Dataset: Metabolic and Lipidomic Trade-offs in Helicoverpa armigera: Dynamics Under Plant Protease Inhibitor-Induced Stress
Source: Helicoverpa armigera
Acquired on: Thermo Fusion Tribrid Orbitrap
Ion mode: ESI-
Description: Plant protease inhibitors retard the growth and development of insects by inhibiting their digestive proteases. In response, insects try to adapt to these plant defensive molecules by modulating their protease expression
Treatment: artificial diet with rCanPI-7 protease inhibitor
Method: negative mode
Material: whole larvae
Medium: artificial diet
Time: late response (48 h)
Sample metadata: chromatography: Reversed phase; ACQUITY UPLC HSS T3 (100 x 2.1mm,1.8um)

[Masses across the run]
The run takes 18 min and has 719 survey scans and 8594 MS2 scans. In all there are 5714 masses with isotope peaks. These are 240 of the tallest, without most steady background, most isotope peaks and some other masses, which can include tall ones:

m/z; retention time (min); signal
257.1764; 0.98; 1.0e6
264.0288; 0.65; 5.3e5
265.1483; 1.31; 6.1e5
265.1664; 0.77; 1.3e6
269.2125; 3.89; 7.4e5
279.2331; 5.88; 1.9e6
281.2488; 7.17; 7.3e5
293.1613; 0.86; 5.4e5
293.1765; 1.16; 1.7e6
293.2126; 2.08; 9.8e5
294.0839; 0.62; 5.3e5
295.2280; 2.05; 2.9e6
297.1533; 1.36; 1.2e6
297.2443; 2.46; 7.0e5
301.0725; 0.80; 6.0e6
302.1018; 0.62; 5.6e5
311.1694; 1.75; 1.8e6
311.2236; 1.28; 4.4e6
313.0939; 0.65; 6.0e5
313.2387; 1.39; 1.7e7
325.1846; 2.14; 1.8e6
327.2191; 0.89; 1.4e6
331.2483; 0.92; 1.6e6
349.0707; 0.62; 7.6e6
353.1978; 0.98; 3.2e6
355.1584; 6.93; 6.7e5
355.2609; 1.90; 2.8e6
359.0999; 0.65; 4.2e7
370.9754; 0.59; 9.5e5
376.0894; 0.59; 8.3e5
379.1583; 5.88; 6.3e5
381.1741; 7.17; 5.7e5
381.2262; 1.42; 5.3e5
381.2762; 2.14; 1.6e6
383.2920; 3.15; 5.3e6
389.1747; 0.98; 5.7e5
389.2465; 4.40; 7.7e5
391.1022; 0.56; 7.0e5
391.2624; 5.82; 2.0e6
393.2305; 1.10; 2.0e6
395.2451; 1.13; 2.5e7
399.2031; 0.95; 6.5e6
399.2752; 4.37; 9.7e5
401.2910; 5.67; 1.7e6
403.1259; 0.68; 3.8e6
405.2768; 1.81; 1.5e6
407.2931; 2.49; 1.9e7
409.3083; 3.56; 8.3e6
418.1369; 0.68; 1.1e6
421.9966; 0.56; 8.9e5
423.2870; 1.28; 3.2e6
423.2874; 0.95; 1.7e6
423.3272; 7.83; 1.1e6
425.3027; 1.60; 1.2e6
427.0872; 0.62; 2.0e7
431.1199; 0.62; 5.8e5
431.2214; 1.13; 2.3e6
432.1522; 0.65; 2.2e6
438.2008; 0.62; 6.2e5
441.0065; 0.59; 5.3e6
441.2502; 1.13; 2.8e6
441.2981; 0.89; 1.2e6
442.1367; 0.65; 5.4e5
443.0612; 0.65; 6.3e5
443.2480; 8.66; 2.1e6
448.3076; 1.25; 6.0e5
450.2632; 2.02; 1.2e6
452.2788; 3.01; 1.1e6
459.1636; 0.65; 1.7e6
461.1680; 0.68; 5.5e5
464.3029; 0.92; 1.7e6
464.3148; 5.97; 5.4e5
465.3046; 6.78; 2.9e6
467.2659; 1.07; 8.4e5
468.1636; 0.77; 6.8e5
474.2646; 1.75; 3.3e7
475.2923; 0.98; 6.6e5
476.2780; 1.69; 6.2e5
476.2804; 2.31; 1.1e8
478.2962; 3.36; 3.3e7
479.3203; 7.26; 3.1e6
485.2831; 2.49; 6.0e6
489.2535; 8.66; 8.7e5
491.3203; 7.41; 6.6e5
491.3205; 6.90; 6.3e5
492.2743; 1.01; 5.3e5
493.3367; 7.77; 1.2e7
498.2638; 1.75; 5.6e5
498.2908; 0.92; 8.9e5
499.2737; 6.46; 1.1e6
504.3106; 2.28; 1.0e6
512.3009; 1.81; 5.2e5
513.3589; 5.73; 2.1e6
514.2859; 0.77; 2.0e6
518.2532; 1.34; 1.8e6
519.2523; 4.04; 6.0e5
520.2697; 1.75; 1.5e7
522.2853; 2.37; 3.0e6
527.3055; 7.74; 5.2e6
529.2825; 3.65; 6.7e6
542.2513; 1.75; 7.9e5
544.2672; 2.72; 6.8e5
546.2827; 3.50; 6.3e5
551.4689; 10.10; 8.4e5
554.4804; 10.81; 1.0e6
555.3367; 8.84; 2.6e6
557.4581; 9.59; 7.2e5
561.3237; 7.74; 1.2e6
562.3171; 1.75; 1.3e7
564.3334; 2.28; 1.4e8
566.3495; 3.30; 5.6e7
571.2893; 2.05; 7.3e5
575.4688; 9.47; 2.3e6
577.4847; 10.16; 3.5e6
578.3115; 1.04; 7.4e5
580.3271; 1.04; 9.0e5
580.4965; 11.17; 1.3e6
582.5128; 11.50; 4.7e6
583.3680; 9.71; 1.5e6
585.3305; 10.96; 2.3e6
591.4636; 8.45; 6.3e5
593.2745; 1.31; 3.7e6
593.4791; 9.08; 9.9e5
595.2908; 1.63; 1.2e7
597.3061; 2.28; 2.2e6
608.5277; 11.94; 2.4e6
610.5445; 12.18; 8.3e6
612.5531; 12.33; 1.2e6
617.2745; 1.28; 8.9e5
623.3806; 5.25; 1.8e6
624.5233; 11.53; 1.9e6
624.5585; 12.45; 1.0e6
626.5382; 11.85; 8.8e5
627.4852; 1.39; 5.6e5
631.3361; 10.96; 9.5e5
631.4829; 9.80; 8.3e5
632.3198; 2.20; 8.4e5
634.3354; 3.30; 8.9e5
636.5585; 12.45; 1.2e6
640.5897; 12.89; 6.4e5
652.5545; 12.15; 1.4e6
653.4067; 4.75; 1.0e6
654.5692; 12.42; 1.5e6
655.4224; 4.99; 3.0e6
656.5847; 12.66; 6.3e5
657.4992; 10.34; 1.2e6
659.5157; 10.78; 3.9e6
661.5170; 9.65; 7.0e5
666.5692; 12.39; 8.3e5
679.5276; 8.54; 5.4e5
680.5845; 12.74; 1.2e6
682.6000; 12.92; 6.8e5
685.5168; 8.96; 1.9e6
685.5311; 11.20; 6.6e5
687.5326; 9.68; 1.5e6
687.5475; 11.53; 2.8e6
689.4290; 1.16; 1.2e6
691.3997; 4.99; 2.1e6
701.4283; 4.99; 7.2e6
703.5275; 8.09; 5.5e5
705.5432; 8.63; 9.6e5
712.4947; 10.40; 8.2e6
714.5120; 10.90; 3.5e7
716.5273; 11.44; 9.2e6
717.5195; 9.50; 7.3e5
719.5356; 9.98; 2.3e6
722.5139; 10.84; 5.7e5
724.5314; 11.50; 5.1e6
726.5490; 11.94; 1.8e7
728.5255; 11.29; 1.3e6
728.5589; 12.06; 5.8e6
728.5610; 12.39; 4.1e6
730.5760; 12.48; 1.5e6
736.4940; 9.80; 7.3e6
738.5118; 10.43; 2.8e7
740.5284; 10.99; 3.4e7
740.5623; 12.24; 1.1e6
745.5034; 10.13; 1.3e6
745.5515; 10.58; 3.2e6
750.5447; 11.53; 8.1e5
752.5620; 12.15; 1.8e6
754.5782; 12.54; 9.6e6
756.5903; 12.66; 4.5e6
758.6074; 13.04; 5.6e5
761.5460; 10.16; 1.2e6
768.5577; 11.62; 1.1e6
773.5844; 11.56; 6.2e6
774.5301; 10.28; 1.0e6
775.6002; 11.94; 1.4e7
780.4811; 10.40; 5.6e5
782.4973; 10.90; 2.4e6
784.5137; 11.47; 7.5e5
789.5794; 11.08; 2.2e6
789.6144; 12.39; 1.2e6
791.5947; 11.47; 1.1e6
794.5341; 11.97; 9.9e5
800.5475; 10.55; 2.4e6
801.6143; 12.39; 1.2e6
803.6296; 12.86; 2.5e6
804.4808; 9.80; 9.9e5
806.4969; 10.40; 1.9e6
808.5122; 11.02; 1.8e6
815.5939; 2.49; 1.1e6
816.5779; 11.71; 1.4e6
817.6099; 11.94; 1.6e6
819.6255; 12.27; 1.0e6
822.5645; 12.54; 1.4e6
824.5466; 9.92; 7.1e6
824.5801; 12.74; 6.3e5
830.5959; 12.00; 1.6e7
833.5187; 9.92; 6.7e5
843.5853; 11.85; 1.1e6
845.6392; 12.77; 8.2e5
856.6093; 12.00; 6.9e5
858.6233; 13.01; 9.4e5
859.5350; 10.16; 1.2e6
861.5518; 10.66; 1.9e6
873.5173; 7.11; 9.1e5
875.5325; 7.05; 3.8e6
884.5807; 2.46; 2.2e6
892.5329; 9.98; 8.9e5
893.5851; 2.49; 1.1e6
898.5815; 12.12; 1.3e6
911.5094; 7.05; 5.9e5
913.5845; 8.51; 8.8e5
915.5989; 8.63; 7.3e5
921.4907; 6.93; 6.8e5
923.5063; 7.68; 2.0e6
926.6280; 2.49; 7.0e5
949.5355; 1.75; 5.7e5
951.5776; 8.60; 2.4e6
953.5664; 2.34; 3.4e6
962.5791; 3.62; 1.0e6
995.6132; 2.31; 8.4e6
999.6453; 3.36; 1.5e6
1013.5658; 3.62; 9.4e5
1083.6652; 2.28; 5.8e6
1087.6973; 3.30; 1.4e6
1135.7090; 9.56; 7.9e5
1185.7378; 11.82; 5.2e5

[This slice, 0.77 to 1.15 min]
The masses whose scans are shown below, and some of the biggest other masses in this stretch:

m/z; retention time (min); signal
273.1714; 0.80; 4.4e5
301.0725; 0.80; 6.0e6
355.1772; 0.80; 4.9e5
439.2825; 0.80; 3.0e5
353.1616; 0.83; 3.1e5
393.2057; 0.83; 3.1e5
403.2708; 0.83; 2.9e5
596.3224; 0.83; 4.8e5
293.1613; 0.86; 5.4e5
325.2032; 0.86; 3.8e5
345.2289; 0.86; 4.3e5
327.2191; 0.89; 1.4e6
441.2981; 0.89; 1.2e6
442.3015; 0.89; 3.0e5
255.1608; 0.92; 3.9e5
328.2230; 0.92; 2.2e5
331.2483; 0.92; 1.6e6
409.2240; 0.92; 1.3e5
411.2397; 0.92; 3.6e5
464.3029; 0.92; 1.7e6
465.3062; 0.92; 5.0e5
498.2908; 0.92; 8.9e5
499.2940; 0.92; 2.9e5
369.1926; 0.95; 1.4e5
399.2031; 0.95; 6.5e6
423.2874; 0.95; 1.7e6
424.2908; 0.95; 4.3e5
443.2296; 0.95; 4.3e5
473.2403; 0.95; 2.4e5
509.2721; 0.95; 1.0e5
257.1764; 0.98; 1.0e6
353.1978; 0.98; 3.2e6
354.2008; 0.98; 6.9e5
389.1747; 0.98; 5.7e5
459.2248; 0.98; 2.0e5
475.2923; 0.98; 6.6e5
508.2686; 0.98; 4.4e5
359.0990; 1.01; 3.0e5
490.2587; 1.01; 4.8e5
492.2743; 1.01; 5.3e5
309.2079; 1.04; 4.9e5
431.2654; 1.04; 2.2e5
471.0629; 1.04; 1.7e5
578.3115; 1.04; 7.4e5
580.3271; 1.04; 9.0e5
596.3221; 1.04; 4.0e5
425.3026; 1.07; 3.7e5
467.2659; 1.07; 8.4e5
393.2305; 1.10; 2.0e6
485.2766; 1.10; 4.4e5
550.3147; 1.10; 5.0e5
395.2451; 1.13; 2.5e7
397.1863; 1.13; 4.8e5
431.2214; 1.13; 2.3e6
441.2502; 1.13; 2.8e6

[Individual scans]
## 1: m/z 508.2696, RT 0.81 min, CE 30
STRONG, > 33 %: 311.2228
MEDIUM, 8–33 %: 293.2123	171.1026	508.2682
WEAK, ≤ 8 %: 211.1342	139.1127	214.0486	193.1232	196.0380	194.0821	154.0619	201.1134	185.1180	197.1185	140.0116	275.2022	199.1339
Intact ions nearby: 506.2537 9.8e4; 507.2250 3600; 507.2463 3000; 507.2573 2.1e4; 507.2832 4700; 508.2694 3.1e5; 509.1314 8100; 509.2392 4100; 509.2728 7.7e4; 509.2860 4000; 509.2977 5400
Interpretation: Tentatively the lipid LPE 18:2;O2 (C23H44NO9P, [M-H]-). (p = 0.66)

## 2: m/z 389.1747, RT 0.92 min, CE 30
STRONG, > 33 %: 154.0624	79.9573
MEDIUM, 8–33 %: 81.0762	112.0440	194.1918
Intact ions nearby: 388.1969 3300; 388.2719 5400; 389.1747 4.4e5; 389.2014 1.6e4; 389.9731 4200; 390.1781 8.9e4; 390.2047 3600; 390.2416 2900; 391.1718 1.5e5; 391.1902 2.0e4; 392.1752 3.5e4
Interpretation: Ion formula C19H30ClO6-; adduct and structure open. Another ion of the same compound would help confirm this.

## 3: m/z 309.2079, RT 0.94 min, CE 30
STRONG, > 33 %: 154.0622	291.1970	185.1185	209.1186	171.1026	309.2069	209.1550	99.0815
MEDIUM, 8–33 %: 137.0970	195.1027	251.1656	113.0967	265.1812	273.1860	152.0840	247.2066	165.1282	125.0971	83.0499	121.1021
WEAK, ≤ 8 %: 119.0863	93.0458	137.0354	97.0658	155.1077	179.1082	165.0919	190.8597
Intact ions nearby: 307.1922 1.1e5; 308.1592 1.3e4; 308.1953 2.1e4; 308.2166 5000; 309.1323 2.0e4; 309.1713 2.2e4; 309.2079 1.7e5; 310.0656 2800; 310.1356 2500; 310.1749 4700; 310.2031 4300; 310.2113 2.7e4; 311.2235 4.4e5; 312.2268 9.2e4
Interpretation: Ion formula C18H29O4-; adduct and structure open. (p = 1.00)

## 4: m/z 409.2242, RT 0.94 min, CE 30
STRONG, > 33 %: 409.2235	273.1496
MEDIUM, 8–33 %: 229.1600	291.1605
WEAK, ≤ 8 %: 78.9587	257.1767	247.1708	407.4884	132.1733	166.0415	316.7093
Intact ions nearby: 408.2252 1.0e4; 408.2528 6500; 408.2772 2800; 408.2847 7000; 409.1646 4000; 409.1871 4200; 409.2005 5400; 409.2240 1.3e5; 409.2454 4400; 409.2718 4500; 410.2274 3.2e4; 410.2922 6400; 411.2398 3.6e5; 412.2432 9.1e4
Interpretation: Best ion formula, uncertain: C22H33O7-. (p = 0.77)

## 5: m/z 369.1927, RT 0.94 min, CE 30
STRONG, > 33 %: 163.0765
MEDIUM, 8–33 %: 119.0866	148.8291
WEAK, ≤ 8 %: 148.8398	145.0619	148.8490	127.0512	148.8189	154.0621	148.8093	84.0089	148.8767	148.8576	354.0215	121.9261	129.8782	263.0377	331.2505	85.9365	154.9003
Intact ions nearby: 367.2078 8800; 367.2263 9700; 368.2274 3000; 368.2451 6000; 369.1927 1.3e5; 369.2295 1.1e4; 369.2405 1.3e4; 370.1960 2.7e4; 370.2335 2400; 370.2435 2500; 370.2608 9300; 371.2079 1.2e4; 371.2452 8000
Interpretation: Best ion formula, uncertain: C19H29O7-. Another ion of the same compound would help confirm this. (p = 0.86)

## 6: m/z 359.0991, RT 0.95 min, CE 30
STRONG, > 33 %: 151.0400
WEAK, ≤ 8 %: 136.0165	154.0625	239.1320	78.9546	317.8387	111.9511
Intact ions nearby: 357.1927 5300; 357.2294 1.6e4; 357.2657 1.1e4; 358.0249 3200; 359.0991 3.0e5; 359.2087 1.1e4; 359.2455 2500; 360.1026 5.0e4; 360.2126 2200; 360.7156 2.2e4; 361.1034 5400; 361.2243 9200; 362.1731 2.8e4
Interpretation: [M+HCOO]- of C14H18O8; a weak lead is COC(=O)c1ccc(OC2OC(CO)C(O)C(O)C2O)cc1 or something close to it. (p = 0.66) Class: Organooxygen compounds.

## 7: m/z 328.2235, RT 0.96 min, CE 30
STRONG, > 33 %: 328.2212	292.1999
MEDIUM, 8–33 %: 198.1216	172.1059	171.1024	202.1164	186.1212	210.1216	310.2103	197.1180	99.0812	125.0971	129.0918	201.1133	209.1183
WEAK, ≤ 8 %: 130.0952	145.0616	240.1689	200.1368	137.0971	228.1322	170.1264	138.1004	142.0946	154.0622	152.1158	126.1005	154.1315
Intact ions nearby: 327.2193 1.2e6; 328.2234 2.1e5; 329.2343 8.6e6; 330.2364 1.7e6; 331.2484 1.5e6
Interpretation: Best ion formula, uncertain: C18H31O5-. The selected precursor is its M+1 isotope peak.

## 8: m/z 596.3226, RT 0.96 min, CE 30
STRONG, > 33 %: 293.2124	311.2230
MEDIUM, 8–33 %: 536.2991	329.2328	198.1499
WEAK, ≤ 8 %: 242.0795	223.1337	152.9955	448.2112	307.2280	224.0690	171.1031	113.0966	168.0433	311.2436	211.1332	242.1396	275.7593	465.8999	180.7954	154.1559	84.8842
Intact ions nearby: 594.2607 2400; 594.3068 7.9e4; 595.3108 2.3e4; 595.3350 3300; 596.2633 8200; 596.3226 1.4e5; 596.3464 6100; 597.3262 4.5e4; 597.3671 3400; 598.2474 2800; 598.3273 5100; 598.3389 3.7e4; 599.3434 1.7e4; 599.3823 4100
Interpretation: Peaks explained: 311.2230 C18H31O4-, 293.2124 C18H29O3-. Tentatively the lipid LPC 18:2;O2 (C26H50NO9P, [M+HCOO]-). (p = 0.75)

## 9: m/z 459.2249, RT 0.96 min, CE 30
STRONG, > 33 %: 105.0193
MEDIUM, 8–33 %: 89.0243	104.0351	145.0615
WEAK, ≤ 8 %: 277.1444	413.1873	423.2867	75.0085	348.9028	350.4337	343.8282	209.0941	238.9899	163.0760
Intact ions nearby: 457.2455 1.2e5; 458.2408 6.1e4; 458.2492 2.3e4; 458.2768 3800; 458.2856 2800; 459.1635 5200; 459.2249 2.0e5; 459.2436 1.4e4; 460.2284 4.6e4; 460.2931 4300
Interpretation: Best ion formula, uncertain: C22H35O10-. (p = 0.69)

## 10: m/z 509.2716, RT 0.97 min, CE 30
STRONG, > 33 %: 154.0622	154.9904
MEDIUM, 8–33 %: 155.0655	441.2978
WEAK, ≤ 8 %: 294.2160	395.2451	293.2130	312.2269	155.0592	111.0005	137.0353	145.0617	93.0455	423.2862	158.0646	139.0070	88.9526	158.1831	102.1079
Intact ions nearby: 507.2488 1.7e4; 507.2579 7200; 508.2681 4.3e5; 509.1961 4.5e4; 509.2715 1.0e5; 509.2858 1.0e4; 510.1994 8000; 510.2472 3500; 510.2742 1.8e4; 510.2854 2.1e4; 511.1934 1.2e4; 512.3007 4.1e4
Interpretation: Best ion formula, uncertain: C23H43NO9P-. The selected precursor is its M+1 isotope peak.

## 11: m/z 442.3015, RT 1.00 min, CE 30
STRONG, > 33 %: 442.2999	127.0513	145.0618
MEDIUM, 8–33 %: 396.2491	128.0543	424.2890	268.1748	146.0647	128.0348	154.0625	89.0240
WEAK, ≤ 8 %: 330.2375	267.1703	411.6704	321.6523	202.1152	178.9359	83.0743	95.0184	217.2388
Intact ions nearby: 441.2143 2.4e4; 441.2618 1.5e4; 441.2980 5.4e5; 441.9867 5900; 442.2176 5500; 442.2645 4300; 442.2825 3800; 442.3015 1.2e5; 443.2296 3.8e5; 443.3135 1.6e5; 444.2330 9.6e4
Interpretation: Likely formula C23H42N2O6 ([M-H]-, ion C23H41N2O6-). (p = 0.93) Class: Carboxylic acids and derivatives. The selected precursor is its M+1 isotope peak.

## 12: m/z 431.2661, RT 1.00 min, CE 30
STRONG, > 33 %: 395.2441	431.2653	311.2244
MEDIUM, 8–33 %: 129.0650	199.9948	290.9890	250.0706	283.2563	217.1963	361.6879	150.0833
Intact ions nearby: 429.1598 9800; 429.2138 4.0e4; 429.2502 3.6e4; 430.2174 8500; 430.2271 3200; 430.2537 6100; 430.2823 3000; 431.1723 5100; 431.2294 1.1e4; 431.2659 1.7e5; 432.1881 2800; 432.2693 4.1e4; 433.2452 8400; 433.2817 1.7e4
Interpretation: Best ion formula, uncertain: C22H39O8-. (p = 0.51)

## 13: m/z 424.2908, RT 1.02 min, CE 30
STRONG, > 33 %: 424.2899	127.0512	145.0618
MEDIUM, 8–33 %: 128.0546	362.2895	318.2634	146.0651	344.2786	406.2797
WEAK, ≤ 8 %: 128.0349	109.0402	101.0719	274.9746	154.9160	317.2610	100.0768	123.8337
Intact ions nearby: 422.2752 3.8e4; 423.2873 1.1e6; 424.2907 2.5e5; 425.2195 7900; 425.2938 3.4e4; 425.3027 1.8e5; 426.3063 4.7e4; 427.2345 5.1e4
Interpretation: Likely formula C23H40N2O5 ([M-H]-, ion C23H39N2O5-). (p = 0.92) Class: Carboxylic acids and derivatives. The selected precursor is its M+1 isotope peak.

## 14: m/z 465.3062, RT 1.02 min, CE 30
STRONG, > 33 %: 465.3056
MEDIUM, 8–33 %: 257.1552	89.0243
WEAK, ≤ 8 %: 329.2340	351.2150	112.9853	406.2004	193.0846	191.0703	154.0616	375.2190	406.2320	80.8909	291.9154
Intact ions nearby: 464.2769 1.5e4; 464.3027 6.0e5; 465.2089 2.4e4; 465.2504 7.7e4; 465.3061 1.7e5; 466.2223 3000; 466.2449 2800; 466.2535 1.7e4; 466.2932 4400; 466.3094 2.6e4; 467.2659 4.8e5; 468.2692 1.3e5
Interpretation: [M-H]- of C26H43NO6; a weak lead is glycocholic acid, CC(CCC(=O)NCC(=O)O)C1CCC2C3C(O)CC4CC(O)CCC4(C)C3CC(O)C12C or something close to it. The selected precursor is its M+1 isotope peak. (p = 0.61)

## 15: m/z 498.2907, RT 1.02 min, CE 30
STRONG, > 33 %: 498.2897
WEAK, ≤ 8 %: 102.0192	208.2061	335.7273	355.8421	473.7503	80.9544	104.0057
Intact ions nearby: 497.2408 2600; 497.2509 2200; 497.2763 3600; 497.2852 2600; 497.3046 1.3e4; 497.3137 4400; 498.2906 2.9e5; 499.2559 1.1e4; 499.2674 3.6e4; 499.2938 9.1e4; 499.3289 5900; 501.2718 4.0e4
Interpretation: Best ion formula, uncertain: C26H44NO6S-.

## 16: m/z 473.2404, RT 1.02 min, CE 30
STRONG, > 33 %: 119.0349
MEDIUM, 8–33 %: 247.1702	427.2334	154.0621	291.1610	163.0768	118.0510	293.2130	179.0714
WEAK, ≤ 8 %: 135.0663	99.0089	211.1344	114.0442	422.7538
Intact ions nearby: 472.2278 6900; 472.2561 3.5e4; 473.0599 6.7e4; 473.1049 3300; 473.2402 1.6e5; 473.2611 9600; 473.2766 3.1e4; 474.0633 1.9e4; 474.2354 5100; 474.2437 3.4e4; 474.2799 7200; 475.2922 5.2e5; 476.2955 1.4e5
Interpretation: Best ion formula, uncertain: C23H37O10-. (p = 0.65)

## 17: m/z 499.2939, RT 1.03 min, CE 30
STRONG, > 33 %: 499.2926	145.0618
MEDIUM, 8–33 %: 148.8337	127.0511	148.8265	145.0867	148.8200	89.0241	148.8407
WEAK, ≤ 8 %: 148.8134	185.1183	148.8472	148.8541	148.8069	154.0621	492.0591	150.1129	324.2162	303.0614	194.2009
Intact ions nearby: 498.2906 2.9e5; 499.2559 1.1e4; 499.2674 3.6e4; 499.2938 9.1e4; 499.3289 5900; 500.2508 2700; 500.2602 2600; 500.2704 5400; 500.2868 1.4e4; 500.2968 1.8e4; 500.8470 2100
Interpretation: Best ion formula, uncertain: C26H44NO6S-. The selected precursor is its M+1 isotope peak.

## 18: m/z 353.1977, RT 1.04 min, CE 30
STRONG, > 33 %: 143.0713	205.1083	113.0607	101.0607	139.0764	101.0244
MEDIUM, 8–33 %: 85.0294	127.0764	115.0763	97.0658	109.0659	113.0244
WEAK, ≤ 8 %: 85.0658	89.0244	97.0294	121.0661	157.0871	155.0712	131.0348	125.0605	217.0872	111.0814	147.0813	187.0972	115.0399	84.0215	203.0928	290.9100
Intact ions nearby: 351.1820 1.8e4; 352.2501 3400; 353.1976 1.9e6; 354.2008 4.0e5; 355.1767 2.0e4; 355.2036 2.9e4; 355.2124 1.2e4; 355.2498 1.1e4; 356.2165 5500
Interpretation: Elutes with scan 2, and the two masses fit one molecule, C19H30O6, as [M+Cl]- there and [M-H]- here. So this ion is probably C19H29O6-.

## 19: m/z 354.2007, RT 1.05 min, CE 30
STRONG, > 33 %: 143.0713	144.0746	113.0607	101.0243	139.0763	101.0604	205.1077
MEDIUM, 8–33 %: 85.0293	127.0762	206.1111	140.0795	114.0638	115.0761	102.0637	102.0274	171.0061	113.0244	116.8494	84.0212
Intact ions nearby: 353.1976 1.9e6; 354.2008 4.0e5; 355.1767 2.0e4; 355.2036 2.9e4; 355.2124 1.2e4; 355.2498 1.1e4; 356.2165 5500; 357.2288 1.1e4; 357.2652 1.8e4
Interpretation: Likely formula C19H30O6 ([M-H]-, ion C19H29O6-). The selected precursor is its M+1 isotope peak. (p = 0.81)

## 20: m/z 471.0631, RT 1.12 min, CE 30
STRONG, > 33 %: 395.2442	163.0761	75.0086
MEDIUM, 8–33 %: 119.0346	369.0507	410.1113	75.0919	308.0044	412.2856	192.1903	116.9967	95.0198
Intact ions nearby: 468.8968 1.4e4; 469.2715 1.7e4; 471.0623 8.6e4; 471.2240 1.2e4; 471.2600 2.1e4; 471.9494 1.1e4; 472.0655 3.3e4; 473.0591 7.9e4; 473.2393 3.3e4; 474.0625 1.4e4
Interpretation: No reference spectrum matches. No formula scored well.

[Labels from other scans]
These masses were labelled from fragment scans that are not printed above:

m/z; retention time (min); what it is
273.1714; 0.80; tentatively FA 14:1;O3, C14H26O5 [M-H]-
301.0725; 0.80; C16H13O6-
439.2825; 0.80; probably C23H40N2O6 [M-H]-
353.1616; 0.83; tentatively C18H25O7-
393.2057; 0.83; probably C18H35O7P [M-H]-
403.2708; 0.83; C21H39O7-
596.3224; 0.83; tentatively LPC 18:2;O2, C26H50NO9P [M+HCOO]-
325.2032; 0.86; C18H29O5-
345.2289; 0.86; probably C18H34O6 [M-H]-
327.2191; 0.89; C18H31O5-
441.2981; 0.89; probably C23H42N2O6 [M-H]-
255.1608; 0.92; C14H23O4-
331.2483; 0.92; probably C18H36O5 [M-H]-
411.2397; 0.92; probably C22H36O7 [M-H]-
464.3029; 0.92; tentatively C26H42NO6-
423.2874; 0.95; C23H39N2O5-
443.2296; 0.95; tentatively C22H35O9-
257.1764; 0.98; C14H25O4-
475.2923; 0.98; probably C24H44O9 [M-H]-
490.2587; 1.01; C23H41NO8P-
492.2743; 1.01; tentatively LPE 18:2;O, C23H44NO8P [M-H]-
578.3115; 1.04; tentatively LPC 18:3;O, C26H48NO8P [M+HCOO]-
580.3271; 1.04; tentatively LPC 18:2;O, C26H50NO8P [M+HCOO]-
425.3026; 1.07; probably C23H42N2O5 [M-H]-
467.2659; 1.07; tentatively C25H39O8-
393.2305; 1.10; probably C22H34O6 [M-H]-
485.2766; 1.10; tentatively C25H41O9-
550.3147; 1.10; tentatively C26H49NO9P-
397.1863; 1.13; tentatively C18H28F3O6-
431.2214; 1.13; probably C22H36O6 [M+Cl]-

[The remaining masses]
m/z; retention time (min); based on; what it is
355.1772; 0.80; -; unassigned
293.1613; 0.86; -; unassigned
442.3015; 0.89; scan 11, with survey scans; probably an isotope peak of 441.2981
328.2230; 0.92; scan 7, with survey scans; probably an isotope peak of 327.2191
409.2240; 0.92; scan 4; tentatively C22H33O7-
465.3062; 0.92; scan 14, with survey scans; probably an isotope peak of 464.3029
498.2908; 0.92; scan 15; tentatively C26H44NO6S-
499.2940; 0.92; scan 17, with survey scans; probably an isotope peak of 498.2908
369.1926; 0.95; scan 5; tentatively C19H29O7-
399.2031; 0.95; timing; probably [M+HCOO]- of the molecule that gives 389.1747 (C19H30O6)
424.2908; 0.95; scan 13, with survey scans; probably an isotope peak of 423.2874
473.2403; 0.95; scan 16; tentatively C23H37O10-
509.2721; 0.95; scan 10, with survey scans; probably an isotope peak of 508.2686
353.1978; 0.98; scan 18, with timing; probably [M-H]- of the molecule that gives 389.1747 (C19H30O6)
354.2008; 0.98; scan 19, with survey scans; probably an isotope peak of 353.1978
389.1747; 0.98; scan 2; probably C19H30ClO6-, which with 353.1978 and 399.2031 fits [M+Cl]- of C19H30O6
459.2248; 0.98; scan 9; tentatively C22H35O10-
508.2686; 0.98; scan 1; tentatively LPE 18:2;O2, C23H44NO9P [M-H]-
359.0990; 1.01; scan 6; tentatively COC(=O)c1ccc(OC2OC(CO)C(O)C(O)C2O)cc1 or an isomer, C14H18O8 [M+HCOO]-
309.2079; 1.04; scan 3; C18H29O4-
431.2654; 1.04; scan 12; tentatively C22H39O8-
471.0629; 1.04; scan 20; unassigned
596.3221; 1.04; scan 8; tentatively LPC 18:2;O2, C26H50NO9P [M+HCOO]-
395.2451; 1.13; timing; probably [M-H]- of the molecule that gives 431.2214 (C22H36O6)
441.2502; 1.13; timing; probably [M+HCOO]- of the molecule that gives 431.2214 (C22H36O6)

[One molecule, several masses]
- At 0.98 min, 3 masses probably come from one molecule, C19H30O6: 389.1747 [M+Cl]-, 353.1978 [M-H]- and 399.2031 [M+HCOO]-.
- At 1.13 min, 3 masses probably come from one molecule, C22H36O6: 431.2214 [M+Cl]-, 395.2451 [M-H]- and 441.2502 [M+HCOO]-.